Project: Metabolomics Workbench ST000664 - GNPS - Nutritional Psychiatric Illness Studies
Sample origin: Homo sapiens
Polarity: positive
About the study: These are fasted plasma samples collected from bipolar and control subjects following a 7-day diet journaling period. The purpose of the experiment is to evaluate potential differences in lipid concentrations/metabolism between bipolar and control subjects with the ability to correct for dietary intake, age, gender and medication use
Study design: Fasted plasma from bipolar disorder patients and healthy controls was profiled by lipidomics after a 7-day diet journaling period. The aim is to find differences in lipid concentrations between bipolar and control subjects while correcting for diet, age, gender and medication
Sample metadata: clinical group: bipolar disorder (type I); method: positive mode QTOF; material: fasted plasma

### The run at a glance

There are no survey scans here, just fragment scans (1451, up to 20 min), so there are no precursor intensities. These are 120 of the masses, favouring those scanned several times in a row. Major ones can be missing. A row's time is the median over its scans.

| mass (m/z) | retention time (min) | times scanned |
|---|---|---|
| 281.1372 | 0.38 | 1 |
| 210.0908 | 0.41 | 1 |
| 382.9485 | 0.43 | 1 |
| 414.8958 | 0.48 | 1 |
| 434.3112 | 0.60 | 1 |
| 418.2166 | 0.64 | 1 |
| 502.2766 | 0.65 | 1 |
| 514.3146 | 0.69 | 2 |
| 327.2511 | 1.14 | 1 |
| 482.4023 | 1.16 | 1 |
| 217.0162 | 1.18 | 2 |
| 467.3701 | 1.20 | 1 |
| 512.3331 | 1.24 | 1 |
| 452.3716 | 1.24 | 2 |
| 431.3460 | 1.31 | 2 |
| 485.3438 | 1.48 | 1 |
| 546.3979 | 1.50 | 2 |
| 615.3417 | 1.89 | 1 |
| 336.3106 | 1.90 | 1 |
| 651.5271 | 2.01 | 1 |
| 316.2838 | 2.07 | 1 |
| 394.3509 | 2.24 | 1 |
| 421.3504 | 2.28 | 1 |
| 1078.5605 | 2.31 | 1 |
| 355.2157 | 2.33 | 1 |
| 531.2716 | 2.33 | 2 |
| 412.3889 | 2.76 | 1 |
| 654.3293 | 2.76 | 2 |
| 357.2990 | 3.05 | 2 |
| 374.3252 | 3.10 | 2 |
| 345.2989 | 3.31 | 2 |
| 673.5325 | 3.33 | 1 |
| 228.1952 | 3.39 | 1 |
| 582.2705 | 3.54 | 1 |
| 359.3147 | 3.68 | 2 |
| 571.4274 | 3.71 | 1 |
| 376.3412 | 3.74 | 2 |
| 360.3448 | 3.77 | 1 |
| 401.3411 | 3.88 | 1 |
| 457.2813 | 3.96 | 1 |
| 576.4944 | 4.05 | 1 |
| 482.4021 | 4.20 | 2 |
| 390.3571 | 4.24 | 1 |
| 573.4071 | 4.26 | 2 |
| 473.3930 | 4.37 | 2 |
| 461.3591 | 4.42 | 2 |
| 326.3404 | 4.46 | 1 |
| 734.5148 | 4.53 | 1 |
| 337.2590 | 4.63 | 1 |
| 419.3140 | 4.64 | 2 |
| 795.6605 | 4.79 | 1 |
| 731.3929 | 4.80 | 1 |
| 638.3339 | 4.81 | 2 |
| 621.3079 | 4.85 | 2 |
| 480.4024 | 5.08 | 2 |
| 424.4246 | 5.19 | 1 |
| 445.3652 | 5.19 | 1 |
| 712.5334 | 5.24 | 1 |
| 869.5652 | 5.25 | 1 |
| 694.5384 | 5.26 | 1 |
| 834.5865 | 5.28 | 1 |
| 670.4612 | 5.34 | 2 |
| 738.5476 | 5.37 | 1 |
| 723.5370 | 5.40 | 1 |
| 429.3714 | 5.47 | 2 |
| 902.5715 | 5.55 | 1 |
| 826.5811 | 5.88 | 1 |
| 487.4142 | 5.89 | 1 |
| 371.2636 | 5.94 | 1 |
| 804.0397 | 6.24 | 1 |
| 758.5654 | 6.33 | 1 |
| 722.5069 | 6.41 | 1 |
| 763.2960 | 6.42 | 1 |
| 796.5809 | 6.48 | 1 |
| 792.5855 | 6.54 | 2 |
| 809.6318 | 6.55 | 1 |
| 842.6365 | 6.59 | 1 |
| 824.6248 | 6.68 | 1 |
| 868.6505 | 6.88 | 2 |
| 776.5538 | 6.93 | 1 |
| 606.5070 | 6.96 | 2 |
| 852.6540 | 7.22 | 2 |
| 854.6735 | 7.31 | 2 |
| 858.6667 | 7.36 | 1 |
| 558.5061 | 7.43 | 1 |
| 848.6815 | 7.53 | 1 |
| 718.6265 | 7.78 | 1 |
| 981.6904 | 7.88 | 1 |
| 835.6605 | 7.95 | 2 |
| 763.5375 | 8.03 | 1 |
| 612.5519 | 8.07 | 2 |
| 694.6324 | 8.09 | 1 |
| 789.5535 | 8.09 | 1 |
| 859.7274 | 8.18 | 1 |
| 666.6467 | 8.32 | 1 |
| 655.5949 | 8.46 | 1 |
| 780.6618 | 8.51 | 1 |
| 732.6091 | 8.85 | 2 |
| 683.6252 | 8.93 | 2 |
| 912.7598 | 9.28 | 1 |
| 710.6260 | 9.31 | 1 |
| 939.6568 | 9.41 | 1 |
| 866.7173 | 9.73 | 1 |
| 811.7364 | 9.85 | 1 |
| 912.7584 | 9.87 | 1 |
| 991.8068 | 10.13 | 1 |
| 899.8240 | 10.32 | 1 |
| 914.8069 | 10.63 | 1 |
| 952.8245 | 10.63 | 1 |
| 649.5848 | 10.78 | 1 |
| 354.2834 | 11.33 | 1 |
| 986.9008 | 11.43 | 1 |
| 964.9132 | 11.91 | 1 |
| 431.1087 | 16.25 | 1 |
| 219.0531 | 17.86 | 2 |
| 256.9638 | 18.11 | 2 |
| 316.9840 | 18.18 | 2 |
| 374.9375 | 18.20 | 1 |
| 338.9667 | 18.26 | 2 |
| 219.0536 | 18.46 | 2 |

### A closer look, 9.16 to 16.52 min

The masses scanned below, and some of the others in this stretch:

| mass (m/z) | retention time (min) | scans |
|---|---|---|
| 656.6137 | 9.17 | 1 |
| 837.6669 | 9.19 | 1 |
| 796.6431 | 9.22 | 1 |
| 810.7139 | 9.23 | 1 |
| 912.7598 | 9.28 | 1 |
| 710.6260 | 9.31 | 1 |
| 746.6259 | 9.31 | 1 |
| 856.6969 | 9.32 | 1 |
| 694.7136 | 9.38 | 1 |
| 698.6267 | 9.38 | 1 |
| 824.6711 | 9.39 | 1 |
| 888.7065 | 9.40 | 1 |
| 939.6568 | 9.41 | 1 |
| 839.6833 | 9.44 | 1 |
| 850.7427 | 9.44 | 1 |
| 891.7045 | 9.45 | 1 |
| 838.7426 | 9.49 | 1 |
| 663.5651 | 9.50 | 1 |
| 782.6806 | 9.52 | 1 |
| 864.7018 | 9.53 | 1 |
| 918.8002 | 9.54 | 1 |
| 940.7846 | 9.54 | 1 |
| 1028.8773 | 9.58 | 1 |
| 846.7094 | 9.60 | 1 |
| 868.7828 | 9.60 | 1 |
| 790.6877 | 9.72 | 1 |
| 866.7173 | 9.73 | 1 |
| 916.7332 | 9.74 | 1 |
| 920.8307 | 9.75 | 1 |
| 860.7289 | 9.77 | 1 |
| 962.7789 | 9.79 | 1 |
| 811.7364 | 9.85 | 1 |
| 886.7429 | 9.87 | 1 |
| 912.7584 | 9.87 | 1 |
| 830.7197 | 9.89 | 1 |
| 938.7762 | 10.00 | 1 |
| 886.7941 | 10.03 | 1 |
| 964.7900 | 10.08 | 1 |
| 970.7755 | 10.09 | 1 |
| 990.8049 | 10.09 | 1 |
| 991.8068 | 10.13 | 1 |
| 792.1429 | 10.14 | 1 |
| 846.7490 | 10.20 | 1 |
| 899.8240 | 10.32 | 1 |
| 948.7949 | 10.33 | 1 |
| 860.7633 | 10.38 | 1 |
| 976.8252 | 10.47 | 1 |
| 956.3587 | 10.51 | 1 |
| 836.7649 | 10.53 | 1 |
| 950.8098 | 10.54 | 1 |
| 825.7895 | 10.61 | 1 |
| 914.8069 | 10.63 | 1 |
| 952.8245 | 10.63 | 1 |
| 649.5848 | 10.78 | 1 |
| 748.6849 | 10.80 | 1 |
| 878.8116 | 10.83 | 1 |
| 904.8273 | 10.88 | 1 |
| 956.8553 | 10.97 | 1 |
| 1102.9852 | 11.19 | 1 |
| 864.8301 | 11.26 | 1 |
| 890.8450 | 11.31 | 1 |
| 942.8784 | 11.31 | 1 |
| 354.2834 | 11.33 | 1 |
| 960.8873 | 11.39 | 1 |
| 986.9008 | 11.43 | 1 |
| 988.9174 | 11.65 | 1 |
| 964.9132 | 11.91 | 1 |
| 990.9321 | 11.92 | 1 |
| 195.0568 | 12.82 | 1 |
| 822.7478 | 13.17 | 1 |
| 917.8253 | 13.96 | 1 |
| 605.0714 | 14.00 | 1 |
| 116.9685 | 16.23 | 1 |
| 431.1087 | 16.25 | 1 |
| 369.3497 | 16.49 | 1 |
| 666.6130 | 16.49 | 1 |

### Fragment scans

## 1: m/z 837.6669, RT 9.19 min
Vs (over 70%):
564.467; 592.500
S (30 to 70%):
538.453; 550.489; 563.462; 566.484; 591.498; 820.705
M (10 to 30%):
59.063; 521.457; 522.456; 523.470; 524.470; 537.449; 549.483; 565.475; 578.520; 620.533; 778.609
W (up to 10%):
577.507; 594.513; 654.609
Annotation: Ion formula probably C52H89N2O6+. Another ion of the same compound would help confirm this.
Peak assignments: 591.498 C37H67O5+ | 577.507 C39H65N2O+ | 565.475 C37H61N2O2+ | 563.462 C37H59N2O2+ | 549.483 C30H65N2O6+ | 537.449 C33H61O5+ | 523.470 C33H63O4+ | 521.457 C33H61O4+

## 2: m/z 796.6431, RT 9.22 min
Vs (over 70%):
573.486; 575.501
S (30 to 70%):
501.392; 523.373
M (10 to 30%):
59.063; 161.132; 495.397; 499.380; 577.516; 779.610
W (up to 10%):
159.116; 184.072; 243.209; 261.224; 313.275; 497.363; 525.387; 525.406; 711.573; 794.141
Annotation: Ion formula probably C50H86NO6+.
Peak assignments: 711.573 C49H75O3+ | 577.516 C37H69O4+ | 575.501 C37H67O4+ | 573.486 C37H65O4+ | 501.392 C32H53O4+ | 499.380 C32H51O4+ | 497.363 C32H49O4+ | 313.275 C19H37O3+ | 243.209 C18H27+ | 161.132 C12H17+ | 159.116 C12H15+

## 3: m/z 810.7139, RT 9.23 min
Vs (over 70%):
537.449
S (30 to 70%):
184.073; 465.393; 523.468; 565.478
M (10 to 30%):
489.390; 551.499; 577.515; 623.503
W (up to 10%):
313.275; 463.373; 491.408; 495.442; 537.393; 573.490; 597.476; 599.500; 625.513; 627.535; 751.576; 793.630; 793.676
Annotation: Formula: undetermined. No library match. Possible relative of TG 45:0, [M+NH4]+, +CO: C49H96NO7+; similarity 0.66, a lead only.

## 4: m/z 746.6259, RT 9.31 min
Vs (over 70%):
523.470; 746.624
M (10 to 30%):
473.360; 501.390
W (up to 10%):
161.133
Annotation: Likely formula C46H80O6 ([M+NH4]+, ion C46H84NO6+). Likely class: Glycerolipids.
Possible structures for C46H80O6 [M+NH4]+ (probability): CCCCCCCCCCCCCCCC(=O)OCC(COC(=O)CCCCCCCCCCCCC)OC(=O)C(C)c1ccc(CC(C)C)cc1 (in silico): 15% | CCCCCCCCCCCCCCCC(=O)OCC(COC(=O)C(C)c1ccc(CC(C)C)cc1)OC(=O)CCCCCCCCCCCCC (in silico): 4% | something else: 81%
Peak assignments: 746.624 precursor | 523.470 C33H63O4+ | 501.390 C32H53O4+ | 473.360 C30H49O4+ | 161.133 C12H17+

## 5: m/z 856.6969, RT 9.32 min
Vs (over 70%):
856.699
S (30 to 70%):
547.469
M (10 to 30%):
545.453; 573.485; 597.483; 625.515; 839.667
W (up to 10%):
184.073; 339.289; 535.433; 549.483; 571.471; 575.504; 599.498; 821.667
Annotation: Ion formula probably C53H94NO7+.
Peak assignments: 856.699 precursor | 821.667 C53H89O6+ loss of H2O + NH3 | 625.515 C41H69O4+ | 599.498 C39H67O4+ | 575.504 C37H67O4+ | 573.485 C37H65O4+ | 571.471 C37H63O4+ | 547.469 C35H63O4+ | 545.453 C35H61O4+ | 535.433 C33H59O5+ | 339.289 C21H39O3+

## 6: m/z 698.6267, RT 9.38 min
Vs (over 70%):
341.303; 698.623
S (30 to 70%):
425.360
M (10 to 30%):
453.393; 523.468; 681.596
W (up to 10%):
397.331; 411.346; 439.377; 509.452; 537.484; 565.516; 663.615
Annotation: Lipid: TG 39:0 (C42H80O6, [M+NH4]+).
Peak assignments: 698.623 precursor | 565.516 C36H69O4+ loss of C6H15NO2 | 537.484 C34H65O4+ loss of C8H19NO2 | 523.468 C33H63O4+ loss of C9H21NO2 | 453.393 C28H53O4+ | 439.377 C27H51O4+ | 425.360 C26H49O4+ | 411.346 C25H47O4+ | 397.331 C24H45O4+ | 341.303 C21H41O3+

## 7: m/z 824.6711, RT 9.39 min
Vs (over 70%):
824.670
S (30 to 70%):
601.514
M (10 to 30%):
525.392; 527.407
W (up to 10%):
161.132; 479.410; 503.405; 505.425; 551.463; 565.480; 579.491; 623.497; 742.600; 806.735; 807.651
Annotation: [M+NH4]+ of TG 49:7, C52H86O6 (rule-based lipid annotation).
Peak assignments: 824.670 precursor | 807.651 C52H87O6+ loss of NH3 | 742.600 C46H80NO6+ loss of C6H10 | 565.480 C35H65O5+ | 551.463 C34H63O5+ | 527.407 C34H55O4+ | 525.392 C34H53O4+ | 505.425 C32H57O4+ | 479.410 C30H55O4+ | 161.132 C12H17+

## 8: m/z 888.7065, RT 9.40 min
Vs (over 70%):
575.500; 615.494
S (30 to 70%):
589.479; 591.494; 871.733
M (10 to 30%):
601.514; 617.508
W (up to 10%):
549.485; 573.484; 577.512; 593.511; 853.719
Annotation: Ion formula probably C57H94NO6+.
Peak assignments: 615.494 C39H67O5+ | 591.494 C37H67O5+ | 589.479 C37H65O5+ | 575.500 C37H67O4+ | 573.484 C37H65O4+ | 549.485 C35H65O4+

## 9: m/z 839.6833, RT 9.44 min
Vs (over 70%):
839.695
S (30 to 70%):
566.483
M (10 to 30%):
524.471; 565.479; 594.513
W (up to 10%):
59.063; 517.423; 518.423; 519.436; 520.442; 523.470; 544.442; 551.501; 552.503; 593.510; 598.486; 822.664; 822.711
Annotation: Ion formula probably C53H92NO6+. The selected precursor is its M+1 isotope peak.

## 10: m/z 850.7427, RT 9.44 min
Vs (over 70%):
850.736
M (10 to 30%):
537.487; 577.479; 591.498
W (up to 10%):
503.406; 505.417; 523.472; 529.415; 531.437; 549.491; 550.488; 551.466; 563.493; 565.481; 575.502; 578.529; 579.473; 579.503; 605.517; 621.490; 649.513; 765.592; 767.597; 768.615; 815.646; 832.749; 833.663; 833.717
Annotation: Losses from the precursor: NH3 to 833.717. Formula: undetermined. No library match. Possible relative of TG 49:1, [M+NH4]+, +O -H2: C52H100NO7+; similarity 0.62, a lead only.

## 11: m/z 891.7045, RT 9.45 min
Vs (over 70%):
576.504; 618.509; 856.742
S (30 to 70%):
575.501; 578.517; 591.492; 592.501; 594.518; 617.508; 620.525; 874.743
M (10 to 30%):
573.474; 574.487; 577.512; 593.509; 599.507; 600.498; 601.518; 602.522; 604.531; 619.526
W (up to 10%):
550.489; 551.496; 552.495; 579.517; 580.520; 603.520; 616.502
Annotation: Ion formula probably C57H95O7+. Another ion of the same compound would help confirm this.

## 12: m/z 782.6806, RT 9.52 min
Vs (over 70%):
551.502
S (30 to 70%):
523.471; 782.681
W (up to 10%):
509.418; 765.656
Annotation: Ion formula probably C47H92NO7+.
Peak assignments: 782.681 precursor | 765.656 C47H89O7+ loss of NH3 | 551.502 C35H67O4+ | 523.471 C33H63O4+ | 509.418 C31H57O5+

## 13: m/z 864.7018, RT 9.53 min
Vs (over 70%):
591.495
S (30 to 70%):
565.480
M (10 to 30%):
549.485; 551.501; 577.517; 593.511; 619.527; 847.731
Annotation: Ion formula probably C55H94NO6+.
Peak assignments: 619.527 C39H71O5+ | 593.511 C37H69O5+ | 591.495 C37H67O5+ | 577.517 C37H69O4+ | 565.480 C35H65O5+ | 551.501 C35H67O4+ | 549.485 C35H65O4+

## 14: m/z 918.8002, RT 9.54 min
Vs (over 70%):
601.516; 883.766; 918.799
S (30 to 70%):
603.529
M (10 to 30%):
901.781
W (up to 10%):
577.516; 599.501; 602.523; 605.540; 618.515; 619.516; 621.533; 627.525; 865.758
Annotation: Losses from the precursor: NH3 to 901.781, H2O + NH3 to 883.766. Formula: undetermined. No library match.

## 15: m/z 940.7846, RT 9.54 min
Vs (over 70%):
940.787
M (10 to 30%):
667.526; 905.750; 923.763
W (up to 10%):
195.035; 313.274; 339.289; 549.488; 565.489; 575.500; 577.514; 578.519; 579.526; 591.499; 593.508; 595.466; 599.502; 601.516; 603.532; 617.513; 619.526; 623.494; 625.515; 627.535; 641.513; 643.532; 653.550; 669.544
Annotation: Ion formula C57H107NNaO7+; adduct and structure open. Another ion of the same compound would help confirm this.
Peak assignments: 940.787 precursor | 923.763 C57H104NaO7+ loss of NH3 | 669.544 C41H74NaO5+ | 667.526 C41H72NaO5+ | 653.550 C41H74NaO4+ | 641.513 C39H70NaO5+ | 625.515 C39H70NaO4+ | 595.466 C37H64NaO4+ | 593.508 C35H70NaO5+ | 577.514 C35H70NaO4+ | 313.274 C19H37O3+

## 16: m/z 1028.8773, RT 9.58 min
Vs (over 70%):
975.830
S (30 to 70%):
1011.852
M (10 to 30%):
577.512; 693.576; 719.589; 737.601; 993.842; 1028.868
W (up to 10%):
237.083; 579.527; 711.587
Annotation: Losses from the precursor: NH3 to 1011.852, H2O + NH3 to 993.842. Formula: undetermined. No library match.

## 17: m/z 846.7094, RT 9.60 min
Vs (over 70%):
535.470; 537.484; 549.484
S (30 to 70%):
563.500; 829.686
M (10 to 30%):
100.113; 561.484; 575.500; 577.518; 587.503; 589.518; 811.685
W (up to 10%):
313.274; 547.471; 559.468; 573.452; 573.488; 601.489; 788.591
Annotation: Losses from the precursor: NH3 to 829.686. By mass alone: 100.113 C6H14N+. Formula: undetermined. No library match.

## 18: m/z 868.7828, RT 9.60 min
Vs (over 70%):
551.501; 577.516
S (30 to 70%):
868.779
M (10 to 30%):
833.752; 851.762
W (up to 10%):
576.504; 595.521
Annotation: Ion formula probably C53H106NO7+.

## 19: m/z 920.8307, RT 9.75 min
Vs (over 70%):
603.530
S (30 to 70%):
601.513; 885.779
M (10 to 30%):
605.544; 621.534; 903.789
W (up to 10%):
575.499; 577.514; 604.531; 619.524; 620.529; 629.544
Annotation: Ion formula probably C57H110NO7+.

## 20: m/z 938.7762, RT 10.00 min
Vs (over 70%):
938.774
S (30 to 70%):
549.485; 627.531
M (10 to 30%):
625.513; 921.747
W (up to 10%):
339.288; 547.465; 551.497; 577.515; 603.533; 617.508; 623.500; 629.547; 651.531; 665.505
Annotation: Ion formula probably C59H104NO7+.
Peak assignments: 938.774 precursor | 651.531 C43H71O4+ | 629.547 C41H73O4+ | 627.531 C41H71O4+ | 623.500 C41H67O4+ | 603.533 C39H71O4+ | 577.515 C37H69O4+ | 549.485 C35H65O4+ | 339.288 C21H39O3+

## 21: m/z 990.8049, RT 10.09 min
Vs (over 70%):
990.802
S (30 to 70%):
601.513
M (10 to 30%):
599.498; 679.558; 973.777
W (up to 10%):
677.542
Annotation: Formula: undetermined. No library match. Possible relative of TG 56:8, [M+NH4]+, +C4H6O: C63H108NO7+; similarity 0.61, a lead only.

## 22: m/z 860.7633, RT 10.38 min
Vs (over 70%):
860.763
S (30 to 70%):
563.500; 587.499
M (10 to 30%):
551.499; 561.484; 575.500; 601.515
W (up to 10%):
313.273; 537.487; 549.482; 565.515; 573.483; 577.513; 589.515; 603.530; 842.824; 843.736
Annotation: Ion formula C54H102NO6+; adduct and structure open. Likely class: Glycerolipids.
Peak assignments: 860.763 precursor | 603.530 C39H71O4+ | 601.515 C39H69O4+ | 589.515 C38H69O4+ | 587.499 C38H67O4+ | 575.500 C37H67O4+ | 565.515 C36H69O4+ | 563.500 C36H67O4+ | 561.484 C36H65O4+ | 551.499 C35H67O4+ | 537.487 C34H65O4+ | 313.273 C19H37O3+

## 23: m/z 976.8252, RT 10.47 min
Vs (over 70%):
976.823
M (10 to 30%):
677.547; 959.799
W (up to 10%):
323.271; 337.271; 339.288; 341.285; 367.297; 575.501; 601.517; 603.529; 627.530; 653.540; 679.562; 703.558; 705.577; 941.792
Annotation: The ion is best explained as C63H110NO6+.
Peak assignments: 976.823 precursor | 959.799 C63H107O6+ loss of NH3 | 941.792 C63H105O5+ loss of H2O + NH3 | 705.577 C47H77O4+ | 679.562 C45H75O4+ | 677.547 C45H73O4+ | 627.530 C41H71O4+ | 601.517 C39H69O4+ | 575.501 C37H67O4+ | 367.297 C26H39O+ | 341.285 C24H37O+ | 339.288 C21H39O3+ | 323.271 C24H35+

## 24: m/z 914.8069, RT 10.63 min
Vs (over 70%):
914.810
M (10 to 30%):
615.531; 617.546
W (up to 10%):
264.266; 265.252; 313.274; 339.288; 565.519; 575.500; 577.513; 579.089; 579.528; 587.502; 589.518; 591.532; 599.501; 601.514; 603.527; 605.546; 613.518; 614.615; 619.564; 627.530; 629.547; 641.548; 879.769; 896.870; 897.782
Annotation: Ion formula C58H108NO6+; adduct and structure open. Likely class: Glycerolipids.
Peak assignments: 914.810 precursor | 641.548 C42H73O4+ | 629.547 C41H73O4+ | 627.530 C41H71O4+ | 619.564 C40H75O4+ | 617.546 C40H73O4+ | 615.531 C40H71O4+ | 613.518 C40H69O4+ | 605.546 C39H73O4+ | 601.514 C39H69O4+ | 599.501 C39H67O4+ | 591.532 C38H71O4+ | 589.518 C38H69O4+ | 587.502 C38H67O4+ | 575.500 C37H67O4+ | 565.519 C36H69O4+ | 339.288 C21H39O3+ | 313.274 C19H37O3+ | 265.252 C18H33O+ | 264.266 C18H34N+

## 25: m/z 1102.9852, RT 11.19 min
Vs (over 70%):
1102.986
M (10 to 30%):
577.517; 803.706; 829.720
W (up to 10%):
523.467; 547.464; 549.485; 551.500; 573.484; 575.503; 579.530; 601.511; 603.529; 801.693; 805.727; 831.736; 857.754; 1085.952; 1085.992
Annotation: Ion formula probably C69H132NO8+.

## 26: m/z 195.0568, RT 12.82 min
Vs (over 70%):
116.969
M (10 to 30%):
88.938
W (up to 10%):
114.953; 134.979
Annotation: Reads as inorganic or metal-containing ion.

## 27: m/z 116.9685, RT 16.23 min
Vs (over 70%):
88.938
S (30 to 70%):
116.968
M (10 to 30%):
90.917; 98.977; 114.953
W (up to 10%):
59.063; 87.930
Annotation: Reads as inorganic or metal-containing ion.

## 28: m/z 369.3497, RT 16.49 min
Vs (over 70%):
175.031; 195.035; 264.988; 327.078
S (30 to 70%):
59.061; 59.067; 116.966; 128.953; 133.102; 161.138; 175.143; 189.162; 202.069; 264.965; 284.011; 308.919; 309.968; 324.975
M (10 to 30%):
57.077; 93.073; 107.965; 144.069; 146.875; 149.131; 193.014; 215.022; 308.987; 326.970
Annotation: By mass alone: 133.102 C10H13+, 59.061 C2H7N2+. Formula: undetermined. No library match.

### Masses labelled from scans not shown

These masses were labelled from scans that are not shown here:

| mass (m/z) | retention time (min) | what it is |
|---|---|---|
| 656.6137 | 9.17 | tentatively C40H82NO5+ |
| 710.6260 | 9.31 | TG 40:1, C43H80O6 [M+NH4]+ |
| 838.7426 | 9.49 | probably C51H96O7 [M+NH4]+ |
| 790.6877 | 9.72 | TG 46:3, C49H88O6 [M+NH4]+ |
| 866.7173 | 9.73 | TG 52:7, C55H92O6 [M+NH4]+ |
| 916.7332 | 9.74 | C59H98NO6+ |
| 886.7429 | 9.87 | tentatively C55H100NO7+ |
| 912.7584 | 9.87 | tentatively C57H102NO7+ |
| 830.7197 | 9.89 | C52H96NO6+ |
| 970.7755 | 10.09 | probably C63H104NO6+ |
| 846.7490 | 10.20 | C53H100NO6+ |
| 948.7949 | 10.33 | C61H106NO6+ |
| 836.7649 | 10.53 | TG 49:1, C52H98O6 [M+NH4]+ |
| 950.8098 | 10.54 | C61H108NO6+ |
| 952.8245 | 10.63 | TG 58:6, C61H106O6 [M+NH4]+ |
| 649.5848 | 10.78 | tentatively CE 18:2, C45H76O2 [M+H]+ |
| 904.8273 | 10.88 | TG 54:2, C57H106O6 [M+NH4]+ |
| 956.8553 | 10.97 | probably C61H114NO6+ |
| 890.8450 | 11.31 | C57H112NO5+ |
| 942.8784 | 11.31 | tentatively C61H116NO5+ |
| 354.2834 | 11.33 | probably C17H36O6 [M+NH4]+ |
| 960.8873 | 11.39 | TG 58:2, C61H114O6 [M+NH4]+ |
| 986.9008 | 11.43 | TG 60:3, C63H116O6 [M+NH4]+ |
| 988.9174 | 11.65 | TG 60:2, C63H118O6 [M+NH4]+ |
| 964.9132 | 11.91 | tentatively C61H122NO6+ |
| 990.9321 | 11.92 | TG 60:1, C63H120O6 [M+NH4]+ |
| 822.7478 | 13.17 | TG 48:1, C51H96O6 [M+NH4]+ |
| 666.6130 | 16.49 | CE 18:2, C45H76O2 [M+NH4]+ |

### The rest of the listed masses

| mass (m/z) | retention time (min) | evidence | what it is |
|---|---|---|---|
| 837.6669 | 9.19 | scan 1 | tentatively C52H89N2O6+ |
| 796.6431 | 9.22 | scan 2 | tentatively C50H86NO6+ |
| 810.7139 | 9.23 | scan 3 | unknown |
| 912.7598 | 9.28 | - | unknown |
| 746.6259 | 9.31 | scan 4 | probably C46H80O6 [M+NH4]+ |
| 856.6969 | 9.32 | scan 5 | tentatively C53H94NO7+ |
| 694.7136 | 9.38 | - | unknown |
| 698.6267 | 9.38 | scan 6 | TG 39:0, C42H80O6 [M+NH4]+ |
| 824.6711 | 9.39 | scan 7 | TG 49:7, C52H86O6 [M+NH4]+ |
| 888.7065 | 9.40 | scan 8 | tentatively C57H94NO6+ |
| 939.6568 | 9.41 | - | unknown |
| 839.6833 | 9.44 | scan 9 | perhaps an isotope peak of C53H92NO6+ |
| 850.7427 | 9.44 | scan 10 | unknown |
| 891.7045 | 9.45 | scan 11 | tentatively C57H95O7+ |
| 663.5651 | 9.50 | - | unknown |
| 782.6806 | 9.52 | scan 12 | tentatively C47H92NO7+ |
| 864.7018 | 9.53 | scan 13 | tentatively C55H94NO6+ |
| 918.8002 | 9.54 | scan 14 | unknown |
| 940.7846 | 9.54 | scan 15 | probably C57H107NNaO7+ |
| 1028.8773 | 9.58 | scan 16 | unknown |
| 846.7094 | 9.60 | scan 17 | unknown |
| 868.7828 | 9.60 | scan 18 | tentatively C53H106NO7+ |
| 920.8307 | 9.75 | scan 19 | tentatively C57H110NO7+ |
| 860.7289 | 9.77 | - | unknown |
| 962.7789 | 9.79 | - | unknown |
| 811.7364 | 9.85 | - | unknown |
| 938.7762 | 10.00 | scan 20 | tentatively C59H104NO7+ |
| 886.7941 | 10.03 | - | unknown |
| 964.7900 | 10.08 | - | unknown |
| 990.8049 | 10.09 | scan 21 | unknown |
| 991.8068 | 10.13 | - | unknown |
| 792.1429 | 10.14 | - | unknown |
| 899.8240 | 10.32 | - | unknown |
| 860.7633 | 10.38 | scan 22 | C54H102NO6+ |
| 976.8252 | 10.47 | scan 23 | C63H110NO6+ |
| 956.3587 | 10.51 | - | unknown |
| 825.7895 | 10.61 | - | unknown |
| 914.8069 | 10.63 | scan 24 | C58H108NO6+ |
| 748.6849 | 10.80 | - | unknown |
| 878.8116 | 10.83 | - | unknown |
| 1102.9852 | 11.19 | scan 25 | tentatively C69H132NO8+ |
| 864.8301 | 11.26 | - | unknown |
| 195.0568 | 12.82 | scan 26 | probably an inorganic or metal-containing ion |
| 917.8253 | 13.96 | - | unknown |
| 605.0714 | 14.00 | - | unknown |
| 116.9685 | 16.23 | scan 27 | probably an inorganic or metal-containing ion |
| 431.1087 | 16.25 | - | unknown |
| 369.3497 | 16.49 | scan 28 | unknown |